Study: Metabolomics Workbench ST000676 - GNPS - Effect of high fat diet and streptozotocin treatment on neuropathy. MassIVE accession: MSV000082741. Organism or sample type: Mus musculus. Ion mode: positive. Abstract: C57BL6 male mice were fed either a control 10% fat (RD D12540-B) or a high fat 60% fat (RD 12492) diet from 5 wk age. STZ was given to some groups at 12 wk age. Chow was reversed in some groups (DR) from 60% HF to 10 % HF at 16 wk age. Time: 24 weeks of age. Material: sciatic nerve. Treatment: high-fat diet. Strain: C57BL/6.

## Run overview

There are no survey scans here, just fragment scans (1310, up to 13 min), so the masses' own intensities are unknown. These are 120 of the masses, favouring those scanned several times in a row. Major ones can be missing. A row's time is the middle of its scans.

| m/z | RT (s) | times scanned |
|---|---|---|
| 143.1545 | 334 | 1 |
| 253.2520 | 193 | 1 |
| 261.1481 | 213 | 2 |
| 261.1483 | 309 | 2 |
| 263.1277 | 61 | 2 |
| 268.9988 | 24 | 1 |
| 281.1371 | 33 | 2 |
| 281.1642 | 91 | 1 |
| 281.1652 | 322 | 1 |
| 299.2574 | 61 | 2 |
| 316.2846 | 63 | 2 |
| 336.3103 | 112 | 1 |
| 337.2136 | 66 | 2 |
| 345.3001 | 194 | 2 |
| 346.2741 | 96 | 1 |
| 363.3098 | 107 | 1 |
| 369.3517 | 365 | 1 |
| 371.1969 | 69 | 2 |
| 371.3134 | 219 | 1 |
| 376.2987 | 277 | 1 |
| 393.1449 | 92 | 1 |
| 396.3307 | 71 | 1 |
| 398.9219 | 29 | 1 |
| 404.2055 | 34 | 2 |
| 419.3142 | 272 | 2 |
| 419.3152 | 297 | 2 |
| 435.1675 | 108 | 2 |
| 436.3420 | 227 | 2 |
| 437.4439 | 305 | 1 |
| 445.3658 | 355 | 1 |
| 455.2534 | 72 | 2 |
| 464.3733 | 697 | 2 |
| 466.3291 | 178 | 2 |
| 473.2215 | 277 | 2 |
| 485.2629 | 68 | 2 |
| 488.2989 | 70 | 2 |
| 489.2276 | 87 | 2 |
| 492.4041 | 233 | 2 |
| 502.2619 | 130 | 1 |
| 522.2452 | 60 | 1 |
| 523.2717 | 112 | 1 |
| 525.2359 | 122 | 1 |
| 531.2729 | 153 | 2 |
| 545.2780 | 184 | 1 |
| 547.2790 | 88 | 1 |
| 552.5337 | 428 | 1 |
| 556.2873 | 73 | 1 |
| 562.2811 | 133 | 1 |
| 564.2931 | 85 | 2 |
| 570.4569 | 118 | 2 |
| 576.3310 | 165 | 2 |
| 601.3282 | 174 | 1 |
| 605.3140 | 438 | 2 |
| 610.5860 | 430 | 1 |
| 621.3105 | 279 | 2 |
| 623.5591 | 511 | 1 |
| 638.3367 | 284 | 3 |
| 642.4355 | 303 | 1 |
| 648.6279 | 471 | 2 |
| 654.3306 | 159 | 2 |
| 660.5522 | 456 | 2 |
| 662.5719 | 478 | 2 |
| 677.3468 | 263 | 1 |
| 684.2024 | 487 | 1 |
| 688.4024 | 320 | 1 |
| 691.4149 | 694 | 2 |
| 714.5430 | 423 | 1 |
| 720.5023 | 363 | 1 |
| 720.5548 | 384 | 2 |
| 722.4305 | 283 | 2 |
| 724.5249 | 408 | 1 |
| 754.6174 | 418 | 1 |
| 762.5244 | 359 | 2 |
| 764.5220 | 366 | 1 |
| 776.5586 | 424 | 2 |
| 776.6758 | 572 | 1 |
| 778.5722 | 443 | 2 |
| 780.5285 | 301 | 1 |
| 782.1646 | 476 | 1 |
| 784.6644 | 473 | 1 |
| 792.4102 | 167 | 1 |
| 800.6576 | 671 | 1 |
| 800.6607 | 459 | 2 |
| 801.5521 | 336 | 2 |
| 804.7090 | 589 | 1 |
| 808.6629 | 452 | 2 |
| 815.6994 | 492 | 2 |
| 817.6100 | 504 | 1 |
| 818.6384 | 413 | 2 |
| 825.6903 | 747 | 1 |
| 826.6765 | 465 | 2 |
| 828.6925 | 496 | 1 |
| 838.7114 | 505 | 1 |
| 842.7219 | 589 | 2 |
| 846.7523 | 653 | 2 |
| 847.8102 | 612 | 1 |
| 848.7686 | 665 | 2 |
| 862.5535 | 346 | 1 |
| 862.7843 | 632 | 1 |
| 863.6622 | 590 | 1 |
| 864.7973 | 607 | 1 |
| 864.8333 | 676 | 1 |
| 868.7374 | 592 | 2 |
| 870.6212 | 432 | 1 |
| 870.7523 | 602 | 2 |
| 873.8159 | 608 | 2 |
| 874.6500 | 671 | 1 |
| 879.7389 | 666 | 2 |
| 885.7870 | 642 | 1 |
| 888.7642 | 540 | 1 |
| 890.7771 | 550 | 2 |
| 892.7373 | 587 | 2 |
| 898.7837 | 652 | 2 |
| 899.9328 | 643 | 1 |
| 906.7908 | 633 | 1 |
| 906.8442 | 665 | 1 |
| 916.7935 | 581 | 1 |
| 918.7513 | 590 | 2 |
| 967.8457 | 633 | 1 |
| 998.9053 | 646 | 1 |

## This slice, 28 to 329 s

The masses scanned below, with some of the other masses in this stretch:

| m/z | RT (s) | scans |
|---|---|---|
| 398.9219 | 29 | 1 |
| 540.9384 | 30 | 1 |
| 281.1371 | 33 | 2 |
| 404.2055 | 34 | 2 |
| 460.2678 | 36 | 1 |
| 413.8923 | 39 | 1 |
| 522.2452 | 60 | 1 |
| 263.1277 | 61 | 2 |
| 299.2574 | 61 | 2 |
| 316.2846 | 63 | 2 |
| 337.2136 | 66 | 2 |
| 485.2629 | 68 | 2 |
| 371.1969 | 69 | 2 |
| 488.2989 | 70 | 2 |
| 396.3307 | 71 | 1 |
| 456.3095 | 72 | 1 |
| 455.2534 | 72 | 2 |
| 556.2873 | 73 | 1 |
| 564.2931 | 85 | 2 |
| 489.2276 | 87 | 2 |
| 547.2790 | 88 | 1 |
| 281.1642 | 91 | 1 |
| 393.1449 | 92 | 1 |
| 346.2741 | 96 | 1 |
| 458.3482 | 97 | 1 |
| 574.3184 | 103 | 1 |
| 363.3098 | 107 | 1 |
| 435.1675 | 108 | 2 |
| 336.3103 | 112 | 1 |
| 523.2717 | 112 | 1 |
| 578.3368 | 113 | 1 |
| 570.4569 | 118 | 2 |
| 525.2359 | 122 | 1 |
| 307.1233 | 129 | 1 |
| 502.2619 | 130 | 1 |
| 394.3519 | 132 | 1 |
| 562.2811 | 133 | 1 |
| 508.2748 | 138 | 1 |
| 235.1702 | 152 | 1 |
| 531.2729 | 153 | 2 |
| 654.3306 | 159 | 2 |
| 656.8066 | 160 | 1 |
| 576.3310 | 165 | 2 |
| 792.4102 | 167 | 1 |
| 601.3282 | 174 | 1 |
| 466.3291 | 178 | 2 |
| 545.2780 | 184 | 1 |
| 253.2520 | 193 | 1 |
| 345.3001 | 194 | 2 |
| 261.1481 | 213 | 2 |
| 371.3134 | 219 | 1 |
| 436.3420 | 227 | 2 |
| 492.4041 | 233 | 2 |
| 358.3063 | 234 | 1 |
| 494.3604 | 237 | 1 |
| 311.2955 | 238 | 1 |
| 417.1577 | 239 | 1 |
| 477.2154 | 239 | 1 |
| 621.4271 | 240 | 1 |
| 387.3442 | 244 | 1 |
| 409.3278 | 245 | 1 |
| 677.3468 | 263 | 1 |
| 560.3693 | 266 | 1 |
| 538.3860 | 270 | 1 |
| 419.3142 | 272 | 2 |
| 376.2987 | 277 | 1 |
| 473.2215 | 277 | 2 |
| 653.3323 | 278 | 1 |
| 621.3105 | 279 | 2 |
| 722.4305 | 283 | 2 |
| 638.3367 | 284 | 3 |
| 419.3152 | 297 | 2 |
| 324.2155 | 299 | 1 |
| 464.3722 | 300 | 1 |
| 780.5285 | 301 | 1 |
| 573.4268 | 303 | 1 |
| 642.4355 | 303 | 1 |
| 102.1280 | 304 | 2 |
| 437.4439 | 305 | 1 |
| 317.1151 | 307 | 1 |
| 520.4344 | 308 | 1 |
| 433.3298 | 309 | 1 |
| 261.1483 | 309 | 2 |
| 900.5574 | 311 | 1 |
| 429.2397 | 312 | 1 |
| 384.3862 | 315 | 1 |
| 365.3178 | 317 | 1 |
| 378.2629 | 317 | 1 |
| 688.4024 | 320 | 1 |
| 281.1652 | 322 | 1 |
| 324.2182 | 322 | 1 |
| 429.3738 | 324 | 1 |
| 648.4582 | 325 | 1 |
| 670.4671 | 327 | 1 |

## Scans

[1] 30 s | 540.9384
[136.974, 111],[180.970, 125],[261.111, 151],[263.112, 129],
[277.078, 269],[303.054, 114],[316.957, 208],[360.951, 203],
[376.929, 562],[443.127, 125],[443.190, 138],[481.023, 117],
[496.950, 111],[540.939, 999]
Likely inorganic or metal-containing ion. (p = 0.65)

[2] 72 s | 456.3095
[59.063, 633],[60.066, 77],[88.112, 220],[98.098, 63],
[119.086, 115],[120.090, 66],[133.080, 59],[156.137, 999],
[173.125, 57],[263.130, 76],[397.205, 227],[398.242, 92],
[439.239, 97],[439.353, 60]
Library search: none. Formula: undetermined. By mass alone: 119.086 C9H11+, 88.112 C5H14N+.

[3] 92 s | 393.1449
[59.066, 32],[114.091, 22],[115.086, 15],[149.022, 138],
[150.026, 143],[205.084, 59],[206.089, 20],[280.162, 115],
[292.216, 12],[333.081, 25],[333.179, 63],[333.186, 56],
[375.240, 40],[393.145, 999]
Best ion formula, uncertain: C22H26KO4+. Another ion of the same compound would help confirm this.

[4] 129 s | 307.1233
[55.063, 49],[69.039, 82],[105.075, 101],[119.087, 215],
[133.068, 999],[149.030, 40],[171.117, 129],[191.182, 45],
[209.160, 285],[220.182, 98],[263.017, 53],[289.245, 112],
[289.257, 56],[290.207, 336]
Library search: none. Formula: undetermined. By mass alone: 119.087 C9H11+.

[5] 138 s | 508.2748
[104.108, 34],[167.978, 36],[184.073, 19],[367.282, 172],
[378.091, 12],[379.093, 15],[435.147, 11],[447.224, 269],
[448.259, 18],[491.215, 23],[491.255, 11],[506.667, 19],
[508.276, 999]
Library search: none. Tentative formulas, best first: C23H42NO11+ 0.38. By mass alone: 104.108 C5H14NO+.

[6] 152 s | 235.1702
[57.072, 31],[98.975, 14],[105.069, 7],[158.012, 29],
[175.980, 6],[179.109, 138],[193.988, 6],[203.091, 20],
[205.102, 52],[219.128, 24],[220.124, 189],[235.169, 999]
The ion is C15H23O2+. A better scan would help confirm this.

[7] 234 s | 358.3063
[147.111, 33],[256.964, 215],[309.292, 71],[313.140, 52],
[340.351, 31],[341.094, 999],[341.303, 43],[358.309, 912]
Best ion formula, uncertain: C22H41NNaO+. Another ion of the same compound would help confirm this.

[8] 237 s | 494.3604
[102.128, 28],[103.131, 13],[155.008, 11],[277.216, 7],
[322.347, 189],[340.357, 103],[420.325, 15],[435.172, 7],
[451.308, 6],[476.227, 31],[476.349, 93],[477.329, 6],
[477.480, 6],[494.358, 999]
Likely the lipid LPE O-20:1 (C25H52NO6P, [M+H]+). (p = 0.89).
Peaks:
494.358 = C25H53NO6P+ precursor
476.349 = C25H51NO5P+ (H2O lost)
420.325 = C22H47NO4P+ (C3H6O2 lost)
340.357 = C22H46NO+
322.347 = C22H44N+
102.128 = C6H16N+

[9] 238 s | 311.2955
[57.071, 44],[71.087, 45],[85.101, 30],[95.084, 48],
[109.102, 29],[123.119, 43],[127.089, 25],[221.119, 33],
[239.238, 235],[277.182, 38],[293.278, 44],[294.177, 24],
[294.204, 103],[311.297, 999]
Best ion formula, uncertain: C20H39O2+. A better scan would help confirm this.

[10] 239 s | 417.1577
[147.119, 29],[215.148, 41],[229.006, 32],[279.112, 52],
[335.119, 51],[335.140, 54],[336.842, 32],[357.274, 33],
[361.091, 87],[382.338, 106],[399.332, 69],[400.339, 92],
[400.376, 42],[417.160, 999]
Best ion formula, uncertain: C19H31O6P2+. This spectrum alone may not be enough to confirm it.

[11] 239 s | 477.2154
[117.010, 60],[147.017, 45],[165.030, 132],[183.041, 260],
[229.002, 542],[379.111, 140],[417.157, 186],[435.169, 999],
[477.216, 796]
Best ion formula, uncertain: C22H39O7P2+. (p = 0.74). Class: Benzene and substituted derivatives.
Peaks:
477.216 = C22H39O7P2+ precursor
435.169 = C19H33O7P2+ (C3H6 lost)
417.157 = C19H31O6P2+ (C3H8O lost)
229.002 = C5H11O6P2+

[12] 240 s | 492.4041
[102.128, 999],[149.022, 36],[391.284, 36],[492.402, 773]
Best ion formula, uncertain: C30H54NO4+. (p = 0.81)

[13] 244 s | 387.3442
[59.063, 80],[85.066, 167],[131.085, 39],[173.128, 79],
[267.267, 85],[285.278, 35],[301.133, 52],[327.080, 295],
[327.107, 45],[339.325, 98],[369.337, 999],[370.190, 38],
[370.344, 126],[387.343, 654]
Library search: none. Tentative formulas, best first: C23H47O4+ 0.89. If right, neutral C23H46O4, [M+H]+. Assuming C23H47O4+: fragments: 369.337 C23H45O3+, 339.325 C22H43O2+, 267.267 C18H35O+, 85.066 C5H9O+.

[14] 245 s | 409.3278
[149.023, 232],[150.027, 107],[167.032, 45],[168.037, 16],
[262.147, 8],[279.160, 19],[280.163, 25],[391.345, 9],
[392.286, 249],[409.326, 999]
The ion is C23H46NaO4+. Another ion of the same compound would help confirm this.

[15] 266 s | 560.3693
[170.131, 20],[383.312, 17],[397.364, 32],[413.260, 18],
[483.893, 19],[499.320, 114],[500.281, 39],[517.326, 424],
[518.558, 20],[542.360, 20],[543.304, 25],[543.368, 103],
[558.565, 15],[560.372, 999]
Tentatively the lipid LPE 22:0 (C27H56NO7P, [M+Na]+). (p = 0.60).
Peaks:
560.372 = C27H56NNaO7P+ precursor
542.360 = C27H54NNaO6P+ (H2O lost)
517.326 = C25H51NaO7P+ (C2H5N lost)
383.312 = C21H44NaO4+

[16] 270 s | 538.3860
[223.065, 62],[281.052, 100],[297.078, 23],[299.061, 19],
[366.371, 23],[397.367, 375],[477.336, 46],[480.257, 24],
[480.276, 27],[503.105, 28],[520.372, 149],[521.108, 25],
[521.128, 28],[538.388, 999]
Comes out with scan 15, and the two masses fit one molecule, C27H56NO7P, as [M+Na]+ there and [M+H]+ here. [M+H]+ of LPE 22:0, C27H56NO7P (rule-based lipid annotation).
Peaks:
538.388 = C27H57NO7P+ precursor
477.336 = C25H50O6P+ (C2H7NO lost)
397.367 = C25H49O3+
366.371 = C24H48NO+

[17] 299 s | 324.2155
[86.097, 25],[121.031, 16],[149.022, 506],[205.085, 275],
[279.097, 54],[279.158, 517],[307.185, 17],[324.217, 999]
The ion is C18H30NO4+. A better scan would help confirm this. (p = 0.90).
Peaks:
324.217 = C18H30NO4+ precursor
279.158 = C16H23O4+ (C2H7N lost)
149.022 = C8H5O3+
86.097 = C5H12N+

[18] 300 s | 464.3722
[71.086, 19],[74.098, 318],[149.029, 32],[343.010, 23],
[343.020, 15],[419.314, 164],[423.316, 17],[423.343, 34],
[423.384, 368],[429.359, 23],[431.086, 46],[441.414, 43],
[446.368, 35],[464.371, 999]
Best ion formula, uncertain: C28H50NO4+. A better scan would help confirm this.

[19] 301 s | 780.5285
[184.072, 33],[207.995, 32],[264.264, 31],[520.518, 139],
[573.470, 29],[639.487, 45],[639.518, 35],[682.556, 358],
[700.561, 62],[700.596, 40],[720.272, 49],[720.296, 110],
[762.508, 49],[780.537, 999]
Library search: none. Formula: undetermined. Losses from the precursor: HPO3 to 700.561, H3PO4 to 682.556.

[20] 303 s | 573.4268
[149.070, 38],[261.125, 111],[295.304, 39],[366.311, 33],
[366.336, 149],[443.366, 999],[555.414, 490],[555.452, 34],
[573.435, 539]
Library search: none. Tentative formulas, best first: C34H57N2O5+ 0.60. If right, neutral C34H56N2O5, [M+H]+. Assuming C34H57N2O5+: fragments: 555.414 C34H55N2O4+, 366.336 C23H44NO2+, 261.125 C14H17N2O3+.

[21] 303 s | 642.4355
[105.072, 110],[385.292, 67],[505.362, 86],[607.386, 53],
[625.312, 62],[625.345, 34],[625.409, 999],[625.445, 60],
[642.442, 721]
Best ion formula, uncertain: C37H61N3O4P+. A better scan would help confirm this.

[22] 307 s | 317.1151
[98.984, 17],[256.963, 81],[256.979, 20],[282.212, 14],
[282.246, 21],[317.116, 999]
Best ion formula, uncertain: C16H22KO4+. Another ion of the same compound would help confirm this.

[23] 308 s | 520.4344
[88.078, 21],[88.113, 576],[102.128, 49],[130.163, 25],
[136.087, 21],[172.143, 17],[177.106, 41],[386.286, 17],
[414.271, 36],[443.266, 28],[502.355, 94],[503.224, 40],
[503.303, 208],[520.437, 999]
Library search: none. Formula: undetermined. By mass alone: 102.128 C6H16N+, 88.113 C5H14N+.

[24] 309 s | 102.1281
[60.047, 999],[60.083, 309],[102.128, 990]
Best ion formula, uncertain: C6H16N+.

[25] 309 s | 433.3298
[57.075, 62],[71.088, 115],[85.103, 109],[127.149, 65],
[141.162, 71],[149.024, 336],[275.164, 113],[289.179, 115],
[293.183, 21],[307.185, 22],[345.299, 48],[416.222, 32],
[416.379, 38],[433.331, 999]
Likely formula C27H44O4 ([M+H]+, ion C27H45O4+). (p = 0.92). Class: Benzene and substituted derivatives. A better scan would help confirm this.
Peaks:
433.331 = C27H45O4+ precursor
345.299 = C20H41O4+ (C7H4 lost)
289.179 = C18H25O3+
275.164 = C17H23O3+
149.024 = C8H5O3+

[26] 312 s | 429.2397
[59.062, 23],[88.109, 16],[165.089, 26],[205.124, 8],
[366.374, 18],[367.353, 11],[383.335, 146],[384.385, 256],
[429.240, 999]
Best ion formula, uncertain: C24H38KO4+. Another ion of the same compound would help confirm this.

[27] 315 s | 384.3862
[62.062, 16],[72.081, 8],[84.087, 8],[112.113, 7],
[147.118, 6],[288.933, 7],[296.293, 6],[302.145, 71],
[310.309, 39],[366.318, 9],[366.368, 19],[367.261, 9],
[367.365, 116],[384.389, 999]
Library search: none. Formula: undetermined. By mass alone: 147.118 C11H15+, 112.113 C7H14N+, 72.081 C4H10N+.

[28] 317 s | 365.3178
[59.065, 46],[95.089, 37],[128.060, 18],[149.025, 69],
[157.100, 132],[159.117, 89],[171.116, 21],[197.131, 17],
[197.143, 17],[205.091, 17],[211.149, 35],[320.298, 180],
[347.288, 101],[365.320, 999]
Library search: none. Formula: undetermined. Losses from the precursor: CH3NO to 320.298. By mass alone: 171.116 C13H15+, 159.117 C12H15+.

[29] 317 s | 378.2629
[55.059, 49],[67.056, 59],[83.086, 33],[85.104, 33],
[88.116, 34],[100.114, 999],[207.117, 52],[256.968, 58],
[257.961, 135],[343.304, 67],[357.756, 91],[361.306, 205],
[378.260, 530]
Best ion formula, uncertain: C22H36NO4+. A better scan would help confirm this.

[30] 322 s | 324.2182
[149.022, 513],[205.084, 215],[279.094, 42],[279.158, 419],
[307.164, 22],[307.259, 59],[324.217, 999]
Best ion formula, uncertain: C18H30NO4+. A better scan would help confirm this.

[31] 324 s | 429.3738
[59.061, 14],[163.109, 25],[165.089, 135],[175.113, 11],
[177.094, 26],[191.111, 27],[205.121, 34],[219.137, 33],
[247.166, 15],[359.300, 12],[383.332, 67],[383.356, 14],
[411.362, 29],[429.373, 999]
The ion is C29H49O2+. A better scan would help confirm this.

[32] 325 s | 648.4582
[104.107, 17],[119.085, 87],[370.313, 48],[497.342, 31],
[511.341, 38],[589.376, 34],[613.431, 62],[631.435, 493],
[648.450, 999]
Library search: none. Formula: undetermined. Losses from the precursor: NH3 to 631.435. By mass alone: 119.085 C9H11+.

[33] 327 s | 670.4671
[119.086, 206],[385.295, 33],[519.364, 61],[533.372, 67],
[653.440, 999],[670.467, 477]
Likely formula C40H60O7 ([M+NH4]+, ion C40H64NO7+). (p = 0.79).
Peaks:
670.467 = C40H64NO7+ precursor
653.440 = C40H61O7+ (NH3 lost)
119.086 = C9H11+

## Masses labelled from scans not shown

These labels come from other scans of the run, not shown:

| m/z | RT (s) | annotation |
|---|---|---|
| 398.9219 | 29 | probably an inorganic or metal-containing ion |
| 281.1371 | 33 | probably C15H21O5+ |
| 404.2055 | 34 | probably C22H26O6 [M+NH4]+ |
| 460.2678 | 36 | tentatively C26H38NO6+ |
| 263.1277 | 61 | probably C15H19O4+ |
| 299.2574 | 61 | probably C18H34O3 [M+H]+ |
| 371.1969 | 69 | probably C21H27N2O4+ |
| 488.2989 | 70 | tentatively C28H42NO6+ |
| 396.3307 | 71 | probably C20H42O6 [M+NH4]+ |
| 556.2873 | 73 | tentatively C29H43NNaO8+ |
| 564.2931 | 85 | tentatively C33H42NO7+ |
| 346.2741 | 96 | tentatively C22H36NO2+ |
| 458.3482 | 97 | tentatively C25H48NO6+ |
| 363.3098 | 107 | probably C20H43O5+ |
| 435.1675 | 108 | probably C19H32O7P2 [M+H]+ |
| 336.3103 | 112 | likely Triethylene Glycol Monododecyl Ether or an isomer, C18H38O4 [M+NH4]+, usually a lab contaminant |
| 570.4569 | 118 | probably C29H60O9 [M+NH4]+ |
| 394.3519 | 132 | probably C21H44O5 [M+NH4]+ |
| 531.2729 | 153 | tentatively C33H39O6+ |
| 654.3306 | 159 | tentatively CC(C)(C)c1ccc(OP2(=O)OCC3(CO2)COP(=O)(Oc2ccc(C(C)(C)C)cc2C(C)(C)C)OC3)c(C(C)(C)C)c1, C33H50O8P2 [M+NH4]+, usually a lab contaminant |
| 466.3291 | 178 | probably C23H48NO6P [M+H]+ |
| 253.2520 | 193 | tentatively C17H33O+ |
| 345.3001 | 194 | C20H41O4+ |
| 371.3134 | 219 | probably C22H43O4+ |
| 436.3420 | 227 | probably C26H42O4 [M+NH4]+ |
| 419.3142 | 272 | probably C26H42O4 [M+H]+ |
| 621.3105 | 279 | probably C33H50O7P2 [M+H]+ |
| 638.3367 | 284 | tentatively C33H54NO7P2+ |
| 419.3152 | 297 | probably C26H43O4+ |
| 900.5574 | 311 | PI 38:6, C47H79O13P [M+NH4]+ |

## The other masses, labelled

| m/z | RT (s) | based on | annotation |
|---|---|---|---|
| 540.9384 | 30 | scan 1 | probably an inorganic or metal-containing ion |
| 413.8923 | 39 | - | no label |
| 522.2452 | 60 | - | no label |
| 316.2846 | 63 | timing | probably [M+NH4]+ of the molecule that gives 299.2574 (C18H34O3) |
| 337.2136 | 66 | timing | probably [M+K]+ of the molecule that gives 299.2574 (C18H34O3) |
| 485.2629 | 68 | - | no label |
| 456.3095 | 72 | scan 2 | no label |
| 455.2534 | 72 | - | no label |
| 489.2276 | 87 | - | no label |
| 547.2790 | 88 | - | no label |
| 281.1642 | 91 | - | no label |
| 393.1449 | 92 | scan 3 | tentatively C22H26KO4+ |
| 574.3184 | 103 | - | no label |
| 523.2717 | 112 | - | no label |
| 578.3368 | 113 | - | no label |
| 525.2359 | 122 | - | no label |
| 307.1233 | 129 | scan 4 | no label |
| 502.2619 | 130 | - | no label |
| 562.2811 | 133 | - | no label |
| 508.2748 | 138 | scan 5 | no label |
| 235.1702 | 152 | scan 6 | probably C15H23O2+ |
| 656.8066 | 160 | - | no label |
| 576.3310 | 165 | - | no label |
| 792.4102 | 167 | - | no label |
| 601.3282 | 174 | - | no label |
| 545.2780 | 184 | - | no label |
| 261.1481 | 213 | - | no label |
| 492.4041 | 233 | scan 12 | tentatively C30H54NO4+ |
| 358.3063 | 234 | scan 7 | tentatively C22H41NNaO+ |
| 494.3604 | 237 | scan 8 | likely LPE O-20:1, C25H52NO6P [M+H]+ |
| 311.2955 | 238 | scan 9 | tentatively C20H39O2+ |
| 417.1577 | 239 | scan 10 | tentatively C19H31O6P2+ |
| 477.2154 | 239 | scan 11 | tentatively C22H39O7P2+ |
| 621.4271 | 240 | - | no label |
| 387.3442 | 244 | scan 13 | no label |
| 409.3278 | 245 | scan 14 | probably C23H46NaO4+ |
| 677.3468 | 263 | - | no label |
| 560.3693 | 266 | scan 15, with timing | probably [M+Na]+ of the molecule that gives 538.3860 (LPE 22:0) |
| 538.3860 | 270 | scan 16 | LPE 22:0, C27H56NO7P [M+H]+ |
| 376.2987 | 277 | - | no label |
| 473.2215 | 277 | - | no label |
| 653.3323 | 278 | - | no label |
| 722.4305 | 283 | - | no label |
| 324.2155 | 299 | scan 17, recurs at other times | probably C18H30NO4+ (perhaps background, or a peak's tail) |
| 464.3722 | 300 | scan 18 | tentatively C28H50NO4+ |
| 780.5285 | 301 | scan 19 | no label |
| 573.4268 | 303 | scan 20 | no label |
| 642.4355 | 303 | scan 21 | tentatively C37H61N3O4P+ |
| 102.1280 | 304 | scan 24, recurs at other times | tentatively C6H16N+ (perhaps background, or a peak's tail) |
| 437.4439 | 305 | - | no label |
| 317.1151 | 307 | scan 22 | tentatively C16H22KO4+ |
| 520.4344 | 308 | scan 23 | no label |
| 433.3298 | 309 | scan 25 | probably C27H44O4 [M+H]+ |
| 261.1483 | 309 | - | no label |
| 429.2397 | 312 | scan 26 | tentatively C24H38KO4+ |
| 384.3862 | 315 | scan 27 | no label |
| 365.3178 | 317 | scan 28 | no label |
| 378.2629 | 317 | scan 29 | tentatively C22H36NO4+ |
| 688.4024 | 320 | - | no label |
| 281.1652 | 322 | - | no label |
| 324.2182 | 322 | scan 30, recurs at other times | tentatively C18H30NO4+ (perhaps background, or a peak's tail) |
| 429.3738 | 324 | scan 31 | probably C29H49O2+ |
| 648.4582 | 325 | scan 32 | no label |
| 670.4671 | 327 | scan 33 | probably C40H60O7 [M+NH4]+ |

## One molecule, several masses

- At 61 s, 3 masses probably come from one molecule, C18H34O3: 299.2574 [M+H]+, 316.2846 [M+NH4]+ and 337.2136 [M+K]+.
- At 270 s, 2 masses probably come from one molecule, LPE 22:0 (C27H56NO7P): 538.3860 [M+H]+ and 560.3693 [M+Na]+.